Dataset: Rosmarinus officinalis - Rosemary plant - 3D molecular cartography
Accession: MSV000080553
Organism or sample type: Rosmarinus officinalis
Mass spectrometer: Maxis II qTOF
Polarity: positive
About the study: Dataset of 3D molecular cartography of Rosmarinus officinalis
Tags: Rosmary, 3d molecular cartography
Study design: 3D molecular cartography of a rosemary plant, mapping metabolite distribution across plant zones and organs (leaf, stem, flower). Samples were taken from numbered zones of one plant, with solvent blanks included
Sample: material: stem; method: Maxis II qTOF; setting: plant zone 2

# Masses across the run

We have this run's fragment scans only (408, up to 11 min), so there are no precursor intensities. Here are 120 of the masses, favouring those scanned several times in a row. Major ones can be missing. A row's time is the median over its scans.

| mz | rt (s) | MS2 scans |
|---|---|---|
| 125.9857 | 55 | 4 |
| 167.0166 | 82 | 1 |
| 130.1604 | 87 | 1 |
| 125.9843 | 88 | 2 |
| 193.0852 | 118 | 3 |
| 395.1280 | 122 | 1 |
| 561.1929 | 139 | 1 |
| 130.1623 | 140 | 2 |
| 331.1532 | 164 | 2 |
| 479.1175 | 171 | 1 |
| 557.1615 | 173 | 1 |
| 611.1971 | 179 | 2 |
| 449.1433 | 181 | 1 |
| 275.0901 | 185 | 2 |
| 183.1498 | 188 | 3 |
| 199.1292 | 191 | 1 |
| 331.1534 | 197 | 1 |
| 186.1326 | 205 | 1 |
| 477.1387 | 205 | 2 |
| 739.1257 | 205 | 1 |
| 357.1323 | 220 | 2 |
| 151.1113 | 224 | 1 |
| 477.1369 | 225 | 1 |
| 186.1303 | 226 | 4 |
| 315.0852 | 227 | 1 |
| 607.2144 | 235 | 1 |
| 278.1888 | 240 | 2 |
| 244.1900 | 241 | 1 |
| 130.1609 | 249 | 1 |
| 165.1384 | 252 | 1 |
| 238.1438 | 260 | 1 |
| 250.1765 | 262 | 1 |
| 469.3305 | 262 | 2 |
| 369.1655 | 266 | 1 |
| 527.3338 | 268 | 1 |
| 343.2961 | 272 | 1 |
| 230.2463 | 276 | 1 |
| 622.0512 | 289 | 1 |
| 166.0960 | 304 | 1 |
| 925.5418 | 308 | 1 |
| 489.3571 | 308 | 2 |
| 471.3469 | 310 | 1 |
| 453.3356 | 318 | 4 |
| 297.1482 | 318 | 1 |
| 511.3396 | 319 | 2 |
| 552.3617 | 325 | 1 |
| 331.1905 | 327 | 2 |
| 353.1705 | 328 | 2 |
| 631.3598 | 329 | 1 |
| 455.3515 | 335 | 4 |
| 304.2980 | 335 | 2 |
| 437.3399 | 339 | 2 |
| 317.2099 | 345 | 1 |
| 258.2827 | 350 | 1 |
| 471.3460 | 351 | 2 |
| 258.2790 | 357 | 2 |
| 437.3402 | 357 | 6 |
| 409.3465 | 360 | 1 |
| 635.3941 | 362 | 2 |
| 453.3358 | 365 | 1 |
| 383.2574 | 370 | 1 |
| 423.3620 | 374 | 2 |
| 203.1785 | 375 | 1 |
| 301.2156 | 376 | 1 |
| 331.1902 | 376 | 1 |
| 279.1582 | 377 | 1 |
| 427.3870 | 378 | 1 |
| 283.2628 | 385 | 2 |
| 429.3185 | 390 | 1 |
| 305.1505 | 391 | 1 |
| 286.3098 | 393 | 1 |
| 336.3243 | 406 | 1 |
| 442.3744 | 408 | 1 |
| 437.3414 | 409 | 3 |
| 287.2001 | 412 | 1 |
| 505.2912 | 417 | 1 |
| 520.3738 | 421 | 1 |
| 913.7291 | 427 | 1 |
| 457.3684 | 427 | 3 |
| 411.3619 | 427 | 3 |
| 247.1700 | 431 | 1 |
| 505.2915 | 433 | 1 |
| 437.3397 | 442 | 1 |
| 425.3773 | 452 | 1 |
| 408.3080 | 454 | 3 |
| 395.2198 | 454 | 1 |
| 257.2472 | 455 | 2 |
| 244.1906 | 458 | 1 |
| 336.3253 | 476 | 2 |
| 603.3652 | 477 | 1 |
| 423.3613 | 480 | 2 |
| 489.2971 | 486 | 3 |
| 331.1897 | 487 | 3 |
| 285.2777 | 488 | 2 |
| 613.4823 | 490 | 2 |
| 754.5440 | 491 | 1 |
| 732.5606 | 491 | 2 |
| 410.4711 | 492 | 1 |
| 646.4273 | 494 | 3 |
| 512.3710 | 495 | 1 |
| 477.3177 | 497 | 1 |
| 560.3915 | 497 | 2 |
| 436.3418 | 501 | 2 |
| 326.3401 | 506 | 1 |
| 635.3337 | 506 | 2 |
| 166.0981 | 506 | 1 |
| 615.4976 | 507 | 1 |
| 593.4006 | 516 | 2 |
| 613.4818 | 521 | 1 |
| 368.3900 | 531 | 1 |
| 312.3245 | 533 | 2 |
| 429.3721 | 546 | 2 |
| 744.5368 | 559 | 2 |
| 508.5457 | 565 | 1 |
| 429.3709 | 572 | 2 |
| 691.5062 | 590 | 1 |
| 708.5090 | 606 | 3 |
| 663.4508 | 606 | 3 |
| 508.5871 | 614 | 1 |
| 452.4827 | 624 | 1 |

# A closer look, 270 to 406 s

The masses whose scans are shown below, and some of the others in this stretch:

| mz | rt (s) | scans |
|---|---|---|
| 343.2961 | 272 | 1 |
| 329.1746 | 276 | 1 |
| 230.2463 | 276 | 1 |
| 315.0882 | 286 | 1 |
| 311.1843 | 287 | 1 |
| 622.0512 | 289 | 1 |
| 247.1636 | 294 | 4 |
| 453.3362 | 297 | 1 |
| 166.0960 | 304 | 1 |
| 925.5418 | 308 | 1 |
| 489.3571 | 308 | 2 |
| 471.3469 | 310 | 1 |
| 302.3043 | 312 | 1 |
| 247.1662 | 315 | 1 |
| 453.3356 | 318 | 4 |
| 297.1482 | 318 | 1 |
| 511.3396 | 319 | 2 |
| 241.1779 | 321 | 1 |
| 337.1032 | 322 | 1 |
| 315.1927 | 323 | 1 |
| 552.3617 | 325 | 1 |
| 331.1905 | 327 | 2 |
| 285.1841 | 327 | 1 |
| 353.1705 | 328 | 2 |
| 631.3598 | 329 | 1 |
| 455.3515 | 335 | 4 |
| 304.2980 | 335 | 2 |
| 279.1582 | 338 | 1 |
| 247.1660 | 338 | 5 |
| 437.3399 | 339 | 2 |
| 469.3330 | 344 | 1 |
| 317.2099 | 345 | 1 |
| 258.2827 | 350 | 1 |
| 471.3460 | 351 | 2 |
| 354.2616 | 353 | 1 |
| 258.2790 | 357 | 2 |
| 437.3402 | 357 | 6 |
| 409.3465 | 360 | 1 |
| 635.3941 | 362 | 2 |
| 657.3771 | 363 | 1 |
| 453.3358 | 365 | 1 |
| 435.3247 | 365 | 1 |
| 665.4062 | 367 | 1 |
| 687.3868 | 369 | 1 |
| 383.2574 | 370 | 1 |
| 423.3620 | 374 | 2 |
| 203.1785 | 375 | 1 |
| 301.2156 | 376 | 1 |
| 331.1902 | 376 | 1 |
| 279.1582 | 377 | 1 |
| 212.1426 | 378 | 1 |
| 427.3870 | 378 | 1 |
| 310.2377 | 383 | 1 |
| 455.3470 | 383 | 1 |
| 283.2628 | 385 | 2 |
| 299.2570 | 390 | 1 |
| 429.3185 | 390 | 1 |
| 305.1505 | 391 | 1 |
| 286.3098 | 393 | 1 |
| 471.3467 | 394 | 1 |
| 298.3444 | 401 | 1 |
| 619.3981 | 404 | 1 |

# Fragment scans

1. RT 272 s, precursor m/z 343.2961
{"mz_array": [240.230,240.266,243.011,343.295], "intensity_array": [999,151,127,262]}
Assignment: The ion is C19H39N2O3+. Estimated probability 1.00.
Annotated peaks: 240.230: C15H30NO+ | 240.266: C16H34N+ | 343.295: C19H39N2O3+ (precursor)

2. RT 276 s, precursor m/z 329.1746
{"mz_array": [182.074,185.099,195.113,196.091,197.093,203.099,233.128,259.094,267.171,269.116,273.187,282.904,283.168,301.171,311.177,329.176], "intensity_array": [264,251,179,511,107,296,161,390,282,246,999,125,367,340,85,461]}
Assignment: The ion is C20H25O4+. This scan alone may not settle the call. Some main peaks are unassigned, so the spectrum may be mixed.

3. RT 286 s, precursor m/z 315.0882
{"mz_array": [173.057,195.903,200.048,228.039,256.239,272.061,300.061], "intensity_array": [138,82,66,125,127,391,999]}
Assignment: Best ion formula, uncertain: C17H15O6+. Estimated probability 0.62.
Annotated peaks: 300.061: C16H12O6+•
Candidates for C17H14O6 [M+H]+, with the chance of each: Velutin, COc1cc(O)c2c(=O)cc(-c3ccc(O)c(OC)c3)oc2c1 0.30 | something else 0.70

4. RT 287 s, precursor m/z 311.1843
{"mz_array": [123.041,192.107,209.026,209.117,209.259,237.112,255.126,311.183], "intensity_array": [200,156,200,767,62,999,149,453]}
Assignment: Best ion formula, uncertain: C17H27O5+. The call may need more than this one scan. Estimated probability 0.66.
Annotated peaks: 209.117: C12H17O3+ | 237.112: C13H17O4+ (loss of C4H10O) | 311.183: C17H27O5+ (precursor)

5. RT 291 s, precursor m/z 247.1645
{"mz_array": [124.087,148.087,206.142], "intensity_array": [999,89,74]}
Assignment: Best ion formula, uncertain: C12H19N6+. Estimated probability 0.85.
Annotated peaks: 124.087: C6H10N3+ | 148.087: C8H10N3+ (loss of C4H9N3)

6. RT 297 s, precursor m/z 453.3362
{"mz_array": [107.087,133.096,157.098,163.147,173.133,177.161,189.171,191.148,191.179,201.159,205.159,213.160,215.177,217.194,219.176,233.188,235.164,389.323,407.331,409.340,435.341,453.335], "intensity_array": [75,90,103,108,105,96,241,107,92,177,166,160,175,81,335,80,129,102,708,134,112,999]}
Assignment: The ion is C30H45O3+.

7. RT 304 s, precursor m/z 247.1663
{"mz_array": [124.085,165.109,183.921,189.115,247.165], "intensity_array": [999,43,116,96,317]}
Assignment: Best ion formula, uncertain: C12H19N6+. This scan alone may not settle the call. Some main peaks are unassigned, so the spectrum may be mixed.

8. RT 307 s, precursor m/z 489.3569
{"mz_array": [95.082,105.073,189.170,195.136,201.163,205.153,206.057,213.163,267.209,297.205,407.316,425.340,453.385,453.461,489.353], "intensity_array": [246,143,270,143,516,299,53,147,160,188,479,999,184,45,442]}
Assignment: Best ion formula, uncertain: C30H49O5+. Estimated probability 0.85.
Annotated peaks: 201.163: C15H21+ | 213.163: C16H21+ | 267.209: C20H27+ | 297.205: C17H29O4+ | 407.316: C25H43O4+ (loss of C5H6O) | 425.340: C29H45O2+ (loss of CH2O2 + H2O) | 489.353: C30H49O5+ (precursor)

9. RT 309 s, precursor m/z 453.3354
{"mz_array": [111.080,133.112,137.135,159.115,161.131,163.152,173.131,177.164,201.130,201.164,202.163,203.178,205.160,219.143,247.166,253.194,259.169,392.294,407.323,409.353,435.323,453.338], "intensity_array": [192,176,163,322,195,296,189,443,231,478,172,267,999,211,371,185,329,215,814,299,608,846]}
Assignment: The ion is C30H45O3+.

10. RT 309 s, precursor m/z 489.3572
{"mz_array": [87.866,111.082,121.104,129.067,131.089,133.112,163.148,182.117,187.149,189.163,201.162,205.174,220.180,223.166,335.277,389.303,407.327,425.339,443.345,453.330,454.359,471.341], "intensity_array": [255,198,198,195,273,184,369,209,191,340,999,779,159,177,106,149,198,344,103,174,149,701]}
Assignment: Best ion formula, uncertain: C30H49O5+. This ion alone may not settle the call. Some main peaks are unassigned, so the spectrum may be mixed.

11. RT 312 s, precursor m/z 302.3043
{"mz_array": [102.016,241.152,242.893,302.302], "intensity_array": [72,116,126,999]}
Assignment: Best ion formula, uncertain: C18H40NO2+.

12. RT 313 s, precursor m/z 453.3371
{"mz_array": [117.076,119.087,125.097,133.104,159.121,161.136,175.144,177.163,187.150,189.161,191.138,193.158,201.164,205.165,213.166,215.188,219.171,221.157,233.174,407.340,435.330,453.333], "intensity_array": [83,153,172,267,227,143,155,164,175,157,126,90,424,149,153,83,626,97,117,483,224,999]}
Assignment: The ion is C30H45O3+. Some main peaks are unassigned, so the spectrum may be mixed.

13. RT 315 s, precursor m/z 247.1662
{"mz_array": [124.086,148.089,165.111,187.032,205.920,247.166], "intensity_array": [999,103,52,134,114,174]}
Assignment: Best ion formula, uncertain: C12H19N6+. This scan alone may not settle the call. Estimated probability 0.65.
Annotated peaks: 124.086: C6H10N3+ | 247.166: C12H19N6+ (precursor)

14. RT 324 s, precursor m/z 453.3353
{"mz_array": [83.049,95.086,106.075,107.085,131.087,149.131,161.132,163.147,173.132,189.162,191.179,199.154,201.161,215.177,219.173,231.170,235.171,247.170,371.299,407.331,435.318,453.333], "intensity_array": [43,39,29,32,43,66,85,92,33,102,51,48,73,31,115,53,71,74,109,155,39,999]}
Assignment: The ion is C30H45O3+. Estimated probability 0.92.
Annotated peaks: 83.049: C5H7O+ | 95.086: C7H11+ | 107.085: C8H11+ | 161.132: C12H17+ | 163.147: C12H19+ | 173.132: C13H17+ | 189.162: C14H21+ | 191.179: C14H23+ | 219.173: C15H23O+ | 247.170: C16H23O2+ | 407.331: C29H43O+ (loss of CH2O2) | 453.333: C30H45O3+ (precursor)

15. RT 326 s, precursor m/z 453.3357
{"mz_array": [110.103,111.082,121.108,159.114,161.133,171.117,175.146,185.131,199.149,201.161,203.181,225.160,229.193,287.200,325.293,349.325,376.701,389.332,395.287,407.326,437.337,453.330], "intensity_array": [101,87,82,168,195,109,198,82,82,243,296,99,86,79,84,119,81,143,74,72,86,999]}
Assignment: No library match. Formula: undetermined. Fragments with one fitting formula: 171.117 C13H15+, 161.133 C12H17+.

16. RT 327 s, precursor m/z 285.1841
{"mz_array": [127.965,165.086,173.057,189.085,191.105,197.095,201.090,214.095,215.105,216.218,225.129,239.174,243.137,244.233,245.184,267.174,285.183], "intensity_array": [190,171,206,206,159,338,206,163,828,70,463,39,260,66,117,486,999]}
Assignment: The ion is C19H25O2+. May be an in-source fragment. Estimated probability 0.99.
Annotated peaks: 197.095: C14H13O+ (loss of C5H12O) | 201.090: C13H13O2+ (loss of C6H12) | 215.105: C14H15O2+ (loss of C5H10) | 225.129: C16H17O+ (loss of C3H8O) | 243.137: C16H19O2+ (loss of C3H6) | 267.174: C19H23O+ (loss of H2O) | 285.183: C19H25O2+ (precursor)

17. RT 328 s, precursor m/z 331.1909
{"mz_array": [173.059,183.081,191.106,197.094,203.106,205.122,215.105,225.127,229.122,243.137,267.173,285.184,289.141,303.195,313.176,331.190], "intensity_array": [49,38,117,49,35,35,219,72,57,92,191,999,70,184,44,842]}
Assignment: [M+H]+, C20H26O4, CC(C)c1cc2c(c(O)c1O)C13CCCC(C)(C)C1CC2OC3=O, carnosol [level 2] Regioisomers cannot be ruled out by MS2.
Annotated peaks: 173.059: C11H9O2+ | 183.081: C13H11O+ | 191.106: C12H15O2+ | 203.106: C13H15O2+ | 205.122: C13H17O2+ | 215.105: C14H15O2+ | 225.127: C16H17O+ | 229.122: C15H17O2+ | 243.137: C16H19O2+ (loss of C4H8O2) | 267.173: C19H23O+ (loss of CH2O2 + H2O) | 285.184: C19H25O2+ (loss of CH2O2) | 289.141: C17H21O4+ (loss of C3H6) | 303.195: C19H27O3+ (loss of CO) | 331.190: C20H27O4+ (precursor)

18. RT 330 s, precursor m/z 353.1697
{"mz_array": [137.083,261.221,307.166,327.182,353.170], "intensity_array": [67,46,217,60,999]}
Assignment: Elutes with scan 17, and the two masses fit one molecule, C20H26O4, as [M+H]+ there and [M+Na]+ here. The ion is then C20H26NaO4+.
Annotated peaks: 307.166: C19H24NaO2+ (loss of CH2O2) | 353.170: C20H26NaO4+ (precursor)

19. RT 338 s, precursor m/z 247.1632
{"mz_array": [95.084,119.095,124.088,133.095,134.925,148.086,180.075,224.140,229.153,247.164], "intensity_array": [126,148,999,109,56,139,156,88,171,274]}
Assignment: The ion at 124.088 would be the monomer if this is a proton-bound dimer. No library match. Ranked ion formulas (unconfirmed): C11H23N2O4+, score 0.61. If right, neutral C11H22N2O4, [M+H]+. Mass differences fit H2O to 229.153.

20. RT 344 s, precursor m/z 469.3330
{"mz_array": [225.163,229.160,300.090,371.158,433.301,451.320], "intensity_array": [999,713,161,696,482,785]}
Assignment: Best ion formula, uncertain: C30H45O4+. Estimated probability 0.65.
Annotated peaks: 225.163: C17H21+ | 229.160: C16H21O+ | 451.320: C30H43O3+ (loss of H2O)

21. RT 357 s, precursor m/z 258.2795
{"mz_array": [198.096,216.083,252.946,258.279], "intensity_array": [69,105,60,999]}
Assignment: Best ion formula, uncertain: C16H36NO+.

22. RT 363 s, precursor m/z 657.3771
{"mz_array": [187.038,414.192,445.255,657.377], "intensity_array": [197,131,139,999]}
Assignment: Best ion formula, uncertain: C39H54NaO7+. This ion alone may not settle the call. Estimated probability 0.77.

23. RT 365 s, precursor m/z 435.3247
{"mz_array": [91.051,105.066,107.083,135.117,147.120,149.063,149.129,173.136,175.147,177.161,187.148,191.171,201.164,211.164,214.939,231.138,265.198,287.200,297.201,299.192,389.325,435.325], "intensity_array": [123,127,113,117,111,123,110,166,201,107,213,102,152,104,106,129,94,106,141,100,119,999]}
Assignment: The ion is C30H43O2+.

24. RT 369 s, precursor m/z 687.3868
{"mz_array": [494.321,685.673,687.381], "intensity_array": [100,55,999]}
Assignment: Best ion formula, uncertain: C40H56NaO8+. This ion alone may not settle the call. Estimated probability 0.78.

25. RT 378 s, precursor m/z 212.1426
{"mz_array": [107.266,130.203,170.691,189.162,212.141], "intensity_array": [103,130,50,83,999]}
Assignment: The ion is C15H18N+. This scan alone may not settle the call.

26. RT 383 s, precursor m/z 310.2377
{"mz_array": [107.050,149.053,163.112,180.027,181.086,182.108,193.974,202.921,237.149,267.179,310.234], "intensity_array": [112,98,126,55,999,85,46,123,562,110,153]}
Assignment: The ion is C18H32NO3+. Estimated probability 0.92.
Annotated peaks: 107.050: C7H7O+ | 163.112: C11H15O+ | 181.086: C10H13O3+ | 237.149: C14H21O3+ (loss of C4H11N) | 310.234: C18H32NO3+ (precursor)

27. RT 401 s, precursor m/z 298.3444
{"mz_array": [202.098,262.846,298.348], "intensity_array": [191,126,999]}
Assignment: Best ion formula, uncertain: C20H44N+. This scan alone may not settle the call.

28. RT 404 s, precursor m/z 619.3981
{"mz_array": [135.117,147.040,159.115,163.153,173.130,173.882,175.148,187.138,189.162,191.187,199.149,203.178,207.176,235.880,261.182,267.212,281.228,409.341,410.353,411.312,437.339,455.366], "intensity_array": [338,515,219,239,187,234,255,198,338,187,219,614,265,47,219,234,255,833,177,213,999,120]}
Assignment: Best ion formula, uncertain: C39H55O6+.

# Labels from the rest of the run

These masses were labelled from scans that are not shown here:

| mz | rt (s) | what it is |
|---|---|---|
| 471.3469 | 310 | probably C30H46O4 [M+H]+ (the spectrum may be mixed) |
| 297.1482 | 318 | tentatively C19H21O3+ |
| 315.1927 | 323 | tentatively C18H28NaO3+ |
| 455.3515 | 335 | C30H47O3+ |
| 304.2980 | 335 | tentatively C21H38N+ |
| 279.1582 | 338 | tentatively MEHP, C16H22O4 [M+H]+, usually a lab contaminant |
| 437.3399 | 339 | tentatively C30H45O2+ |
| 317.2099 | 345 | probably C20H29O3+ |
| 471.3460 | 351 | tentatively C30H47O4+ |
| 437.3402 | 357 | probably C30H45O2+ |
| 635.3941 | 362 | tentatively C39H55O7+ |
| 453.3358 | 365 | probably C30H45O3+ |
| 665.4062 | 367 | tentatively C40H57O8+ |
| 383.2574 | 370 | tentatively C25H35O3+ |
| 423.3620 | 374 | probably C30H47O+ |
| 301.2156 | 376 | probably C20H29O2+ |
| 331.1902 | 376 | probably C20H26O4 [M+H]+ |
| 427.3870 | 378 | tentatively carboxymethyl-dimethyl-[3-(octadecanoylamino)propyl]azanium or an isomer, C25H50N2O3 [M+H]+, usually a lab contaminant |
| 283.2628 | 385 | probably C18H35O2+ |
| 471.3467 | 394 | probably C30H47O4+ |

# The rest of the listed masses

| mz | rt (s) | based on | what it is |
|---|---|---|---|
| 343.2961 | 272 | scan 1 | C19H39N2O3+ |
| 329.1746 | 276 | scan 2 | probably C20H25O4+ (the spectrum may be mixed) |
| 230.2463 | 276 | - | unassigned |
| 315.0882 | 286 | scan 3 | tentatively C17H15O6+ |
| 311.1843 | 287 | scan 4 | tentatively C17H27O5+ |
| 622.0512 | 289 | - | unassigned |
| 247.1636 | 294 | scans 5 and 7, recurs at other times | tentatively C12H19N6+ (perhaps background, or a peak's tail) |
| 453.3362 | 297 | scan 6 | probably C30H45O3+ |
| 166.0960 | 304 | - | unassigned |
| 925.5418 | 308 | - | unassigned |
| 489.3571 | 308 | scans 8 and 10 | tentatively C30H49O5+ |
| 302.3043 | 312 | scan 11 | tentatively C18H40NO2+ |
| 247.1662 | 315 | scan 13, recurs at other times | tentatively C12H19N6+ (perhaps background, or a peak's tail) |
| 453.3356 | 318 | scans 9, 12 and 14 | probably C30H45O3+ |
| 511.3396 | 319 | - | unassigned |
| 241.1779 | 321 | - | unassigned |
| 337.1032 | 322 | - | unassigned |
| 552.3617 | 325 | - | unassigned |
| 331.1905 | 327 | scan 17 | putatively carnosol, C20H26O4 [M+H]+ |
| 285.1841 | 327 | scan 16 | C19H25O2+ |
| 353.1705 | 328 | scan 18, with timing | probably [M+Na]+ of the molecule that gives 331.1905 (putatively carnosol) |
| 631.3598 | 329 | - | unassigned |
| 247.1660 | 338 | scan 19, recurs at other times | unassigned (perhaps background, or a peak's tail) |
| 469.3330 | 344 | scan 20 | tentatively C30H45O4+ |
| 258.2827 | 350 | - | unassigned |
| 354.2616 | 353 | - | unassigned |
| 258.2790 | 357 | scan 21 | tentatively C16H36NO+ |
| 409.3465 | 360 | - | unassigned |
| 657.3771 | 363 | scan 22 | tentatively C39H54NaO7+ |
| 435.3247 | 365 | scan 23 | probably C30H43O2+ |
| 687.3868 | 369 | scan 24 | tentatively C40H56NaO8+ |
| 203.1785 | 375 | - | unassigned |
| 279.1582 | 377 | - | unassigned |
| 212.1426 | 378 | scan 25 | probably C15H18N+ |
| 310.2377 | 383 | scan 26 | C18H32NO3+ |
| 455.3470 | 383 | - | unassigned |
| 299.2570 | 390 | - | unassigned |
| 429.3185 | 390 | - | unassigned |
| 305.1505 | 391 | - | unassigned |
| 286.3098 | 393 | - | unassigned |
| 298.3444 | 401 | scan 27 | tentatively C20H44N+ |
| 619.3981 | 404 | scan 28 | tentatively C39H55O6+ |

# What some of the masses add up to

- At 327 s, 2 masses probably come from one molecule, putatively carnosol (C20H26O4): 331.1905 [M+H]+ and 353.1705 [M+Na]+.